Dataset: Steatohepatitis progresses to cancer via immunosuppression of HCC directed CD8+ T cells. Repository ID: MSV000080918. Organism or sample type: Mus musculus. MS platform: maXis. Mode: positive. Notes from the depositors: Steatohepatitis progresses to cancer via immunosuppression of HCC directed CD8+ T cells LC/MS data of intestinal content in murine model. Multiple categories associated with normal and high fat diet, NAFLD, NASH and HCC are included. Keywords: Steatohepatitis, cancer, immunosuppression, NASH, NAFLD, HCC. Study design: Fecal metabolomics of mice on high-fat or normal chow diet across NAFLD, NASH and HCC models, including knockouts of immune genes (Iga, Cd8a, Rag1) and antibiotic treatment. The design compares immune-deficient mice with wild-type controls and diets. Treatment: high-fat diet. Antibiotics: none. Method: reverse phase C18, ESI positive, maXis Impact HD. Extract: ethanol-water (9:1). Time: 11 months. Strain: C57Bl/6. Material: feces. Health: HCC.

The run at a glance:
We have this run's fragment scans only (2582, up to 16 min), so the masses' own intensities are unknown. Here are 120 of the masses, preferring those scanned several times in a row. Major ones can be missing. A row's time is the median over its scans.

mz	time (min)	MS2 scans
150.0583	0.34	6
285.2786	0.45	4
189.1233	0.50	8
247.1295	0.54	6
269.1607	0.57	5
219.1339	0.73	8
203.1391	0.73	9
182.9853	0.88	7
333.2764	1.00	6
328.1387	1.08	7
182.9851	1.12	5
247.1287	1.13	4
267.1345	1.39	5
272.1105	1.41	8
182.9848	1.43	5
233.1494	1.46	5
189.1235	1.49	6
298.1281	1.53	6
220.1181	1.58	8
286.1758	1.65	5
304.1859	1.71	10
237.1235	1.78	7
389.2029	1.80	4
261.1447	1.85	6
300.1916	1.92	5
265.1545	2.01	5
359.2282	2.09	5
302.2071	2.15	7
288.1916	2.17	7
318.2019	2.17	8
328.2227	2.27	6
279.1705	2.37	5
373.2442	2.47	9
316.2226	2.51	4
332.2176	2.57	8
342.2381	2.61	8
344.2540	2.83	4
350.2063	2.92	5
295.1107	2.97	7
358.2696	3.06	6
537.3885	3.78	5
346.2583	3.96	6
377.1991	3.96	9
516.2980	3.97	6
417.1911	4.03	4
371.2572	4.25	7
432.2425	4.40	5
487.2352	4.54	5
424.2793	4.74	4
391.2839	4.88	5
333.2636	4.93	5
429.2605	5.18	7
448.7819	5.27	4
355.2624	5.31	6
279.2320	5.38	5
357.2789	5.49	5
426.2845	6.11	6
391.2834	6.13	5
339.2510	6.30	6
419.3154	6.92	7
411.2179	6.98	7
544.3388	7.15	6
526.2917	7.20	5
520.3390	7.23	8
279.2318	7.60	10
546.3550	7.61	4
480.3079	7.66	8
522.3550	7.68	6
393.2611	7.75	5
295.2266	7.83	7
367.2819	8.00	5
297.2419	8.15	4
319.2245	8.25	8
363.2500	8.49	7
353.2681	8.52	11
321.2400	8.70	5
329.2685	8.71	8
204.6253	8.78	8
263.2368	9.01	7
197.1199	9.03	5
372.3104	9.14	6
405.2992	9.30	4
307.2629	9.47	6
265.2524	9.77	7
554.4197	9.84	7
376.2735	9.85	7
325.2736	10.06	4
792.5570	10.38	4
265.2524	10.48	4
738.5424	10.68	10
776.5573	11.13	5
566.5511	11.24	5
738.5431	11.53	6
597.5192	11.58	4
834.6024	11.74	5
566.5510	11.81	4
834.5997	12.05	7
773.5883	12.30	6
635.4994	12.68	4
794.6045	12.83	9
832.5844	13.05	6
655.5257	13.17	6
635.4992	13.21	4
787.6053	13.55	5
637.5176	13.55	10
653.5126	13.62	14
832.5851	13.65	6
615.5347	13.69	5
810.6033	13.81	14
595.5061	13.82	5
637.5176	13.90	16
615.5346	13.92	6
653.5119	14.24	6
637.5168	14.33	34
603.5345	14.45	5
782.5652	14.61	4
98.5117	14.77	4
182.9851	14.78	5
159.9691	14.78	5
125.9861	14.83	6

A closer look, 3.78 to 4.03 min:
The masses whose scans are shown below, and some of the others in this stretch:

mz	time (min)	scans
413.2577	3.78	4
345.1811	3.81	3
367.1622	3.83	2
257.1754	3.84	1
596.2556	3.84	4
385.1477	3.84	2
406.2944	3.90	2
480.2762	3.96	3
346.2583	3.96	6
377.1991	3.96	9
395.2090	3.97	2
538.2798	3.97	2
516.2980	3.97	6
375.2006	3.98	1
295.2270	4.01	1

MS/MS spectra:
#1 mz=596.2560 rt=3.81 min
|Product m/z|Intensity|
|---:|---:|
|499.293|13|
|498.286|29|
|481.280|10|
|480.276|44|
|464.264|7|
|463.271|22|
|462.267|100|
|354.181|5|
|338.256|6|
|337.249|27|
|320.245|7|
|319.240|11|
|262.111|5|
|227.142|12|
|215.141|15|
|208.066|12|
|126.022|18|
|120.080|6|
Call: The ion is C26H46NO10S2+.

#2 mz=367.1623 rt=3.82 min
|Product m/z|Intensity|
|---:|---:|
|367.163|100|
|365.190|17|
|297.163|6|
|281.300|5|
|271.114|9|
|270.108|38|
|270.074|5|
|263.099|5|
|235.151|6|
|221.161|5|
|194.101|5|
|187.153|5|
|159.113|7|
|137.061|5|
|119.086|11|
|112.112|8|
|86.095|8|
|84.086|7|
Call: Best ion formula, uncertain: C19H24N2NaO4+. This scan alone may not settle the call.

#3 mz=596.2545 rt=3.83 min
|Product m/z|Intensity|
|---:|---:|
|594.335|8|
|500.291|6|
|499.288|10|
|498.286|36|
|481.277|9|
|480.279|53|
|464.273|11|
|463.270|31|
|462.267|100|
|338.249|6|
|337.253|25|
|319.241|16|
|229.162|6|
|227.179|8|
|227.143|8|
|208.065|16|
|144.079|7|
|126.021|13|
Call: The ion is C26H46NO10S2+.

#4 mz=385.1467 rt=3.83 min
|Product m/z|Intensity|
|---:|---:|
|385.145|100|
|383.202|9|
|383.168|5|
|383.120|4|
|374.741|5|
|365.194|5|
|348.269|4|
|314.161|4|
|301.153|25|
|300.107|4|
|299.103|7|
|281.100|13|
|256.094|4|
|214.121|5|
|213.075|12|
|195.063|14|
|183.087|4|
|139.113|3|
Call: Best ion formula, uncertain: C16H26NaO9+.

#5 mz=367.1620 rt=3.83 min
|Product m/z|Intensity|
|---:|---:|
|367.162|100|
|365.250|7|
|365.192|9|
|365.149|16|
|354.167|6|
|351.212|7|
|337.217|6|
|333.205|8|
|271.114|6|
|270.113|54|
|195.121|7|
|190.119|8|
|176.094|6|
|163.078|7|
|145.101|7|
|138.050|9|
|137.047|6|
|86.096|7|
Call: Ion C19H24N2NaO4+, likely [M+Na]+ of C19H24N2O4; structure open. This scan alone may not settle the call. Confidence 0.70.
Assigned peaks:
- 367.162: C19H24N2NaO4+ (precursor)
- 270.113: C16H16NO3+ (loss of C3H8NNaO)
- 176.094: C10H12N2O+•
- 145.101: C11H13+
- 137.047: C7H7NO2+•
- 86.096: C5H12N+

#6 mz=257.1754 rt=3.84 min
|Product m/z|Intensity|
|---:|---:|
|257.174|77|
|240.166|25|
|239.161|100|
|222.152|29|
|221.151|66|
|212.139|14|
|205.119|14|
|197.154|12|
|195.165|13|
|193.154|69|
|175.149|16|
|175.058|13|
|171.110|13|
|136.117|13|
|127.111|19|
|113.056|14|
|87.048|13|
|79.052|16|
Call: Best ion formula, uncertain: C14H25O4+. This scan alone may not settle the call.

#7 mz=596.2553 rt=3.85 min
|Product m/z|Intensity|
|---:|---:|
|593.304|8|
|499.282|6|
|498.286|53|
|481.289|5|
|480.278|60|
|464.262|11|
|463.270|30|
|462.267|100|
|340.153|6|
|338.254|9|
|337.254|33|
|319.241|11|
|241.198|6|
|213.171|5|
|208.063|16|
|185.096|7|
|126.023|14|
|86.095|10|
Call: The ion is C26H46NO10S2+.

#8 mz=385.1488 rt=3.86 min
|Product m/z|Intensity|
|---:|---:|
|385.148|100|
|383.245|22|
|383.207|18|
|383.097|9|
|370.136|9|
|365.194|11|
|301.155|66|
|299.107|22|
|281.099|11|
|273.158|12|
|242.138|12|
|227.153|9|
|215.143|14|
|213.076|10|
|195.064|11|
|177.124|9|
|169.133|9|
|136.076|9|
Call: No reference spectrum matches. No confident formula. Small ions: 169.133 C9H17N2O+, 136.076 C8H10NO+.

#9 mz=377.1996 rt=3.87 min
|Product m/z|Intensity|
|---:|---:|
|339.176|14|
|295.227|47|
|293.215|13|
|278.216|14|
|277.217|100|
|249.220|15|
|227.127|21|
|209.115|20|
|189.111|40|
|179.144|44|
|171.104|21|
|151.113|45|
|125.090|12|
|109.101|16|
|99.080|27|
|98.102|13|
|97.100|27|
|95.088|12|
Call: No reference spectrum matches. No confident formula. Small ions: 109.101 C8H13+, 99.080 C6H11O+.

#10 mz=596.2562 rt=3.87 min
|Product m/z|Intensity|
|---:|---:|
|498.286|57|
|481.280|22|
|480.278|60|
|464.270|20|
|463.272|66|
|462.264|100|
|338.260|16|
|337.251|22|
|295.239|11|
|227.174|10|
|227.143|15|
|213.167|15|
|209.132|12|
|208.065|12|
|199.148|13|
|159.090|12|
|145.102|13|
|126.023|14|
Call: [M+H]+ of C26H45NO10S2; a weak lead is 3-Sulfocholyltaurine, CC(CCC(=O)NCCS(=O)(=O)O)C1CCC2C3C(O)CC4CC(OS(=O)(=O)O)CCC4(C)C3CC(O)C12C or something close to it. Confidence 0.51.
Assigned peaks:
- 463.272: C23H43O7S+
- 338.260: C24H34O+•
- 227.143: C16H19O+
- 213.167: C13H25S+
- 209.132: C16H17+
- 199.148: C15H19+
Structure candidates for C26H45NO10S2 [M+H]+, most likely first:
- 3-Sulfocholyltaurine, CC(CCC(=O)NCCS(=O)(=O)O)C1CCC2C3C(O)CC4CC(OS(=O)(=O)O)CCC4(C)C3CC(O)C12C 0.32
- CC(CCC(=O)NCCS(=O)(=O)O)C1CCC2C3C(OS(=O)(=O)O)CC4CC(O)CCC4(C)C3CC(O)C12C 0.07
- CC(CCC(=O)NCCS(=O)(=O)O)C1CCC2C3C(OS(=O)(=O)O)C(O)C4CC(O)CCC4(C)C3CCC12C 0.03
- not listed 0.58

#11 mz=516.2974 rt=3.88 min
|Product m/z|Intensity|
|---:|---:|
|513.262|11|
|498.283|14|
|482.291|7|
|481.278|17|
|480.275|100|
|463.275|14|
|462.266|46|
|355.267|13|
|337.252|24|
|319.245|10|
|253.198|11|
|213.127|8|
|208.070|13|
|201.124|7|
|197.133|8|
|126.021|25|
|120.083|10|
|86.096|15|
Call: Tentatively taurohyocholic acid, CC(CCC(=O)NCCS(=O)(=O)O)C1CCC2C3C(O)C(O)C4CC(O)CCC4(C)C3CCC12C (C26H45NO7S, [M+H]+).

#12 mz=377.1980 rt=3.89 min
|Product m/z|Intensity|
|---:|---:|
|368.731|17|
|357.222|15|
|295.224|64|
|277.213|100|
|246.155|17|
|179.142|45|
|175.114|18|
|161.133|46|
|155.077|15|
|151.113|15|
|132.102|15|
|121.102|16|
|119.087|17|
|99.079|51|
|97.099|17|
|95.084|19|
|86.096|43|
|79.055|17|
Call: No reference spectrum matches. No confident formula. Small ions: 132.102 C6H14NO2+, 86.096 C5H12N+, 79.055 C6H7+.

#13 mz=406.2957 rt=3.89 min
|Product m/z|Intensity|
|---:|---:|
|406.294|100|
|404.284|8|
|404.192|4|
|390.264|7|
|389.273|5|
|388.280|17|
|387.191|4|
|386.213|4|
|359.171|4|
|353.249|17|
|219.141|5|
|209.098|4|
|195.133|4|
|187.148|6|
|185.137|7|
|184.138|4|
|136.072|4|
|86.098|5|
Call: Best ion formula, uncertain: C24H40NO4+. This scan alone may not settle the call.

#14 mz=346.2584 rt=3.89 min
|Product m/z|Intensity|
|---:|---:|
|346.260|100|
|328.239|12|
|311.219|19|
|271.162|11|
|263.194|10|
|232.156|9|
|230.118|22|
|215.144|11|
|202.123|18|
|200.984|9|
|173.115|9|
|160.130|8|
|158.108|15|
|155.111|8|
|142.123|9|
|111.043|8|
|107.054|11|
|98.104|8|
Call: Best ion formula, uncertain: C18H36NO5+. This scan alone may not settle the call.

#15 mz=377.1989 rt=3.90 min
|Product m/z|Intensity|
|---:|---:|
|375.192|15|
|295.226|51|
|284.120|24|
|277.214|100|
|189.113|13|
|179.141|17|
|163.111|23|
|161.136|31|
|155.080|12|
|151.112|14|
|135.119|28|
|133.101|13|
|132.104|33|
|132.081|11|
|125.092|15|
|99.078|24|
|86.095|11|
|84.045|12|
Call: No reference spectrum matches. No confident formula. Small ions: 151.112 C10H15O+, 133.101 C10H13+.

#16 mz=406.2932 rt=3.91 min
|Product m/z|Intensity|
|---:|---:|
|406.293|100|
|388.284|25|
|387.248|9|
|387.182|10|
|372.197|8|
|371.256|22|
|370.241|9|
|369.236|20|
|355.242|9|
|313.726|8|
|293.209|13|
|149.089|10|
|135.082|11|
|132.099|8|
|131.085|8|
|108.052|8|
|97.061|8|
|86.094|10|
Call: Best ion formula, uncertain: C24H40NO4+. This scan alone may not settle the call.

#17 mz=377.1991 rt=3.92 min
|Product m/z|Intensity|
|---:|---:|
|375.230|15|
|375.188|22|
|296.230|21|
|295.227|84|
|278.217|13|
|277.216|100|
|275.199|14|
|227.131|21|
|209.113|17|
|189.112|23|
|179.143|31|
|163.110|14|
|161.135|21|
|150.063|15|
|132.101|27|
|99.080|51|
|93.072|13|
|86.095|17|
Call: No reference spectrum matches. No confident formula.

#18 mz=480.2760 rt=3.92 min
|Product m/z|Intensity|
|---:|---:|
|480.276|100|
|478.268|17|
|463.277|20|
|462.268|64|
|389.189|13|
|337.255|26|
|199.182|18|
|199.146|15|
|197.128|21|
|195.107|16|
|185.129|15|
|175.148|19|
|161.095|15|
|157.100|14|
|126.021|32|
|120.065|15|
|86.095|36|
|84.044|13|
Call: The ion is C26H42NO5S+. This scan alone may not settle the call.

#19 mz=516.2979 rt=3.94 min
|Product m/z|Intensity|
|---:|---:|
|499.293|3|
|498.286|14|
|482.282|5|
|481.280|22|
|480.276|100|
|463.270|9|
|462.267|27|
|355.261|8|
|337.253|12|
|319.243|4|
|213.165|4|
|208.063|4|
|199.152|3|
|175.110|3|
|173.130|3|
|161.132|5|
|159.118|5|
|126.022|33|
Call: [M+H]+ of C26H45NO7S. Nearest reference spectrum taurohyocholic acid, CC(CCC(=O)NCCS(=O)(=O)O)C1CCC2C3C(O)C(O)C4CC(O)CCC4(C)C3CCC12C; the fit is partial, so an isomer is as likely.
Assigned peaks:
- 498.286: C26H44NO6S+ (loss of H2O)
- 480.276: C26H42NO5S+ (loss of 2 H2O)
- 462.267: C26H40NO4S+ (loss of 3 H2O)
- 337.253: C24H33O+
- 126.022: C2H8NO3S+

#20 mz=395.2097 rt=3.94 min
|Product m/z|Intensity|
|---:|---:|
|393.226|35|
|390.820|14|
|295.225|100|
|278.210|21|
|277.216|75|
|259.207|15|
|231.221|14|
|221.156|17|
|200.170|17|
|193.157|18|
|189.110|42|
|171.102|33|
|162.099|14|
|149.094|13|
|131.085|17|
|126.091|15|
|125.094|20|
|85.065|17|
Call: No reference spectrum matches. No confident formula. Small ions: 171.102 C9H15O3+, 131.085 C10H11+, 85.065 C5H9O+.

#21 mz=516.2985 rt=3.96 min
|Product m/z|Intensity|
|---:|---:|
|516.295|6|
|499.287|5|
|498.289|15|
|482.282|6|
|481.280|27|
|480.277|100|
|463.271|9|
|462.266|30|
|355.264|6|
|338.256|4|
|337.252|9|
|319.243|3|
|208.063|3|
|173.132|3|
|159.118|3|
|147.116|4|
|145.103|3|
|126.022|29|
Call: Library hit: taurohyocholic acid; C26H45NO7S; [M+H]+; CC(CCC(=O)NCCS(=O)(=O)O)C1CCC2C3C(O)C(O)C4CC(O)CCC4(C)C3CCC12C.
Assigned peaks:
- 516.295: C26H46NO7S+ (precursor)
- 498.289: C26H44NO6S+ (loss of H2O)
- 480.277: C26H42NO5S+ (loss of 2 H2O)
- 462.266: C26H40NO4S+ (loss of 3 H2O)
- 355.264: C24H35O2+
- 337.252: C24H33O+
- 126.022: C2H8NO3S+

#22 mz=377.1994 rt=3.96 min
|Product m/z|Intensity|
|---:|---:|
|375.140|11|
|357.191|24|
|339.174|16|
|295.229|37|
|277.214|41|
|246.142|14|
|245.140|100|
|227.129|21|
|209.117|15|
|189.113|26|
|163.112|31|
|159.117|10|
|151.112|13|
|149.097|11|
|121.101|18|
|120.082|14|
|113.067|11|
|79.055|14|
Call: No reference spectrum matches. No confident formula. Small ions: 151.112 C10H15O+, 149.097 C10H13O+, 121.101 C9H13+.

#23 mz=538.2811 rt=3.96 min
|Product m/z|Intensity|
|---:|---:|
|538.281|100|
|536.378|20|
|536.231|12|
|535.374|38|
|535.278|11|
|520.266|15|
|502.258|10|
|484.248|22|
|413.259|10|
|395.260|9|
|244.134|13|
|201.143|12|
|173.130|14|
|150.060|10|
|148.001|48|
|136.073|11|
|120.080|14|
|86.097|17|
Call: Elutes with scan 21, and the two masses fit one molecule, C26H45NO7S, as [M+H]+ there and [M+Na]+ here. That would make the ion C26H45NNaO7S+.

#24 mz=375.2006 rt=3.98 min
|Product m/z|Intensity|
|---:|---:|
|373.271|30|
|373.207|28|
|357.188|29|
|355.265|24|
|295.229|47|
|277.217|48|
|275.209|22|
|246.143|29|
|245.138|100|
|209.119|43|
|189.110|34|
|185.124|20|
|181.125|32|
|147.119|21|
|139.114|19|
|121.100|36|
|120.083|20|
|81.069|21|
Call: Best ion formula, uncertain: C18H31O8+. Some main peaks are unassigned, so the spectrum may be mixed.

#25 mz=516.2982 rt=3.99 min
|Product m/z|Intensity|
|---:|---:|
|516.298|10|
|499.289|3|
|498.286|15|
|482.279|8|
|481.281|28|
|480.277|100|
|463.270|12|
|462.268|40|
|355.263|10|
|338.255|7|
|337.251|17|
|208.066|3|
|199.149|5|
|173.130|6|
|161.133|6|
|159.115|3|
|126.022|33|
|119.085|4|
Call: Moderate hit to taurohyocholic acid, CC(CCC(=O)NCCS(=O)(=O)O)C1CCC2C3C(O)C(O)C4CC(O)CCC4(C)C3CCC12C; C26H45NO7S as [M+H]+. The formula is firmer than the structure.
Assigned peaks:
- 516.298: C26H46NO7S+ (precursor)
- 498.286: C26H44NO6S+ (loss of H2O)
- 480.277: C26H42NO5S+ (loss of 2 H2O)
- 462.268: C26H40NO4S+ (loss of 3 H2O)
- 355.263: C24H35O2+
- 337.251: C24H33O+
- 126.022: C2H8NO3S+

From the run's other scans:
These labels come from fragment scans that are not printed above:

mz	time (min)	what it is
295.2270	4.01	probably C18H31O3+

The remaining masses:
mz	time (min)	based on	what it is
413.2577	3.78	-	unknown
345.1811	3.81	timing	probably [M+H]+ of the molecule that gives 367.1622 (C19H24N2O4)
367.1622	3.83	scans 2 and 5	probably C19H24N2O4 [M+Na]+
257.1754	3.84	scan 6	tentatively C14H25O4+
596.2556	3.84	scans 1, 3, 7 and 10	tentatively 3-Sulfocholyltaurine or an isomer, C26H45NO10S2 [M+H]+
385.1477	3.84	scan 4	tentatively C16H26NaO9+
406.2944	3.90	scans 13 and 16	tentatively C24H40NO4+
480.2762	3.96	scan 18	probably C26H42NO5S+
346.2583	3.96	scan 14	tentatively C18H36NO5+
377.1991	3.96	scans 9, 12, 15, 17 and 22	unknown
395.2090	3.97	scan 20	unknown
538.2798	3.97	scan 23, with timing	probably [M+Na]+ of the molecule that gives 516.2980 (putatively taurohyocholic acid)
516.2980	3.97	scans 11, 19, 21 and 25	putatively taurohyocholic acid, C26H45NO7S [M+H]+
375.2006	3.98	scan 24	tentatively C18H31O8+ (the spectrum may be mixed)

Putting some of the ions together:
- At 3.83 min, 2 masses probably come from one molecule, C19H24N2O4: 367.1622 [M+Na]+ and 345.1811 [M+H]+.
- At 3.97 min, 2 masses probably come from one molecule, putatively taurohyocholic acid (C26H45NO7S): 516.2980 [M+H]+ and 538.2798 [M+Na]+.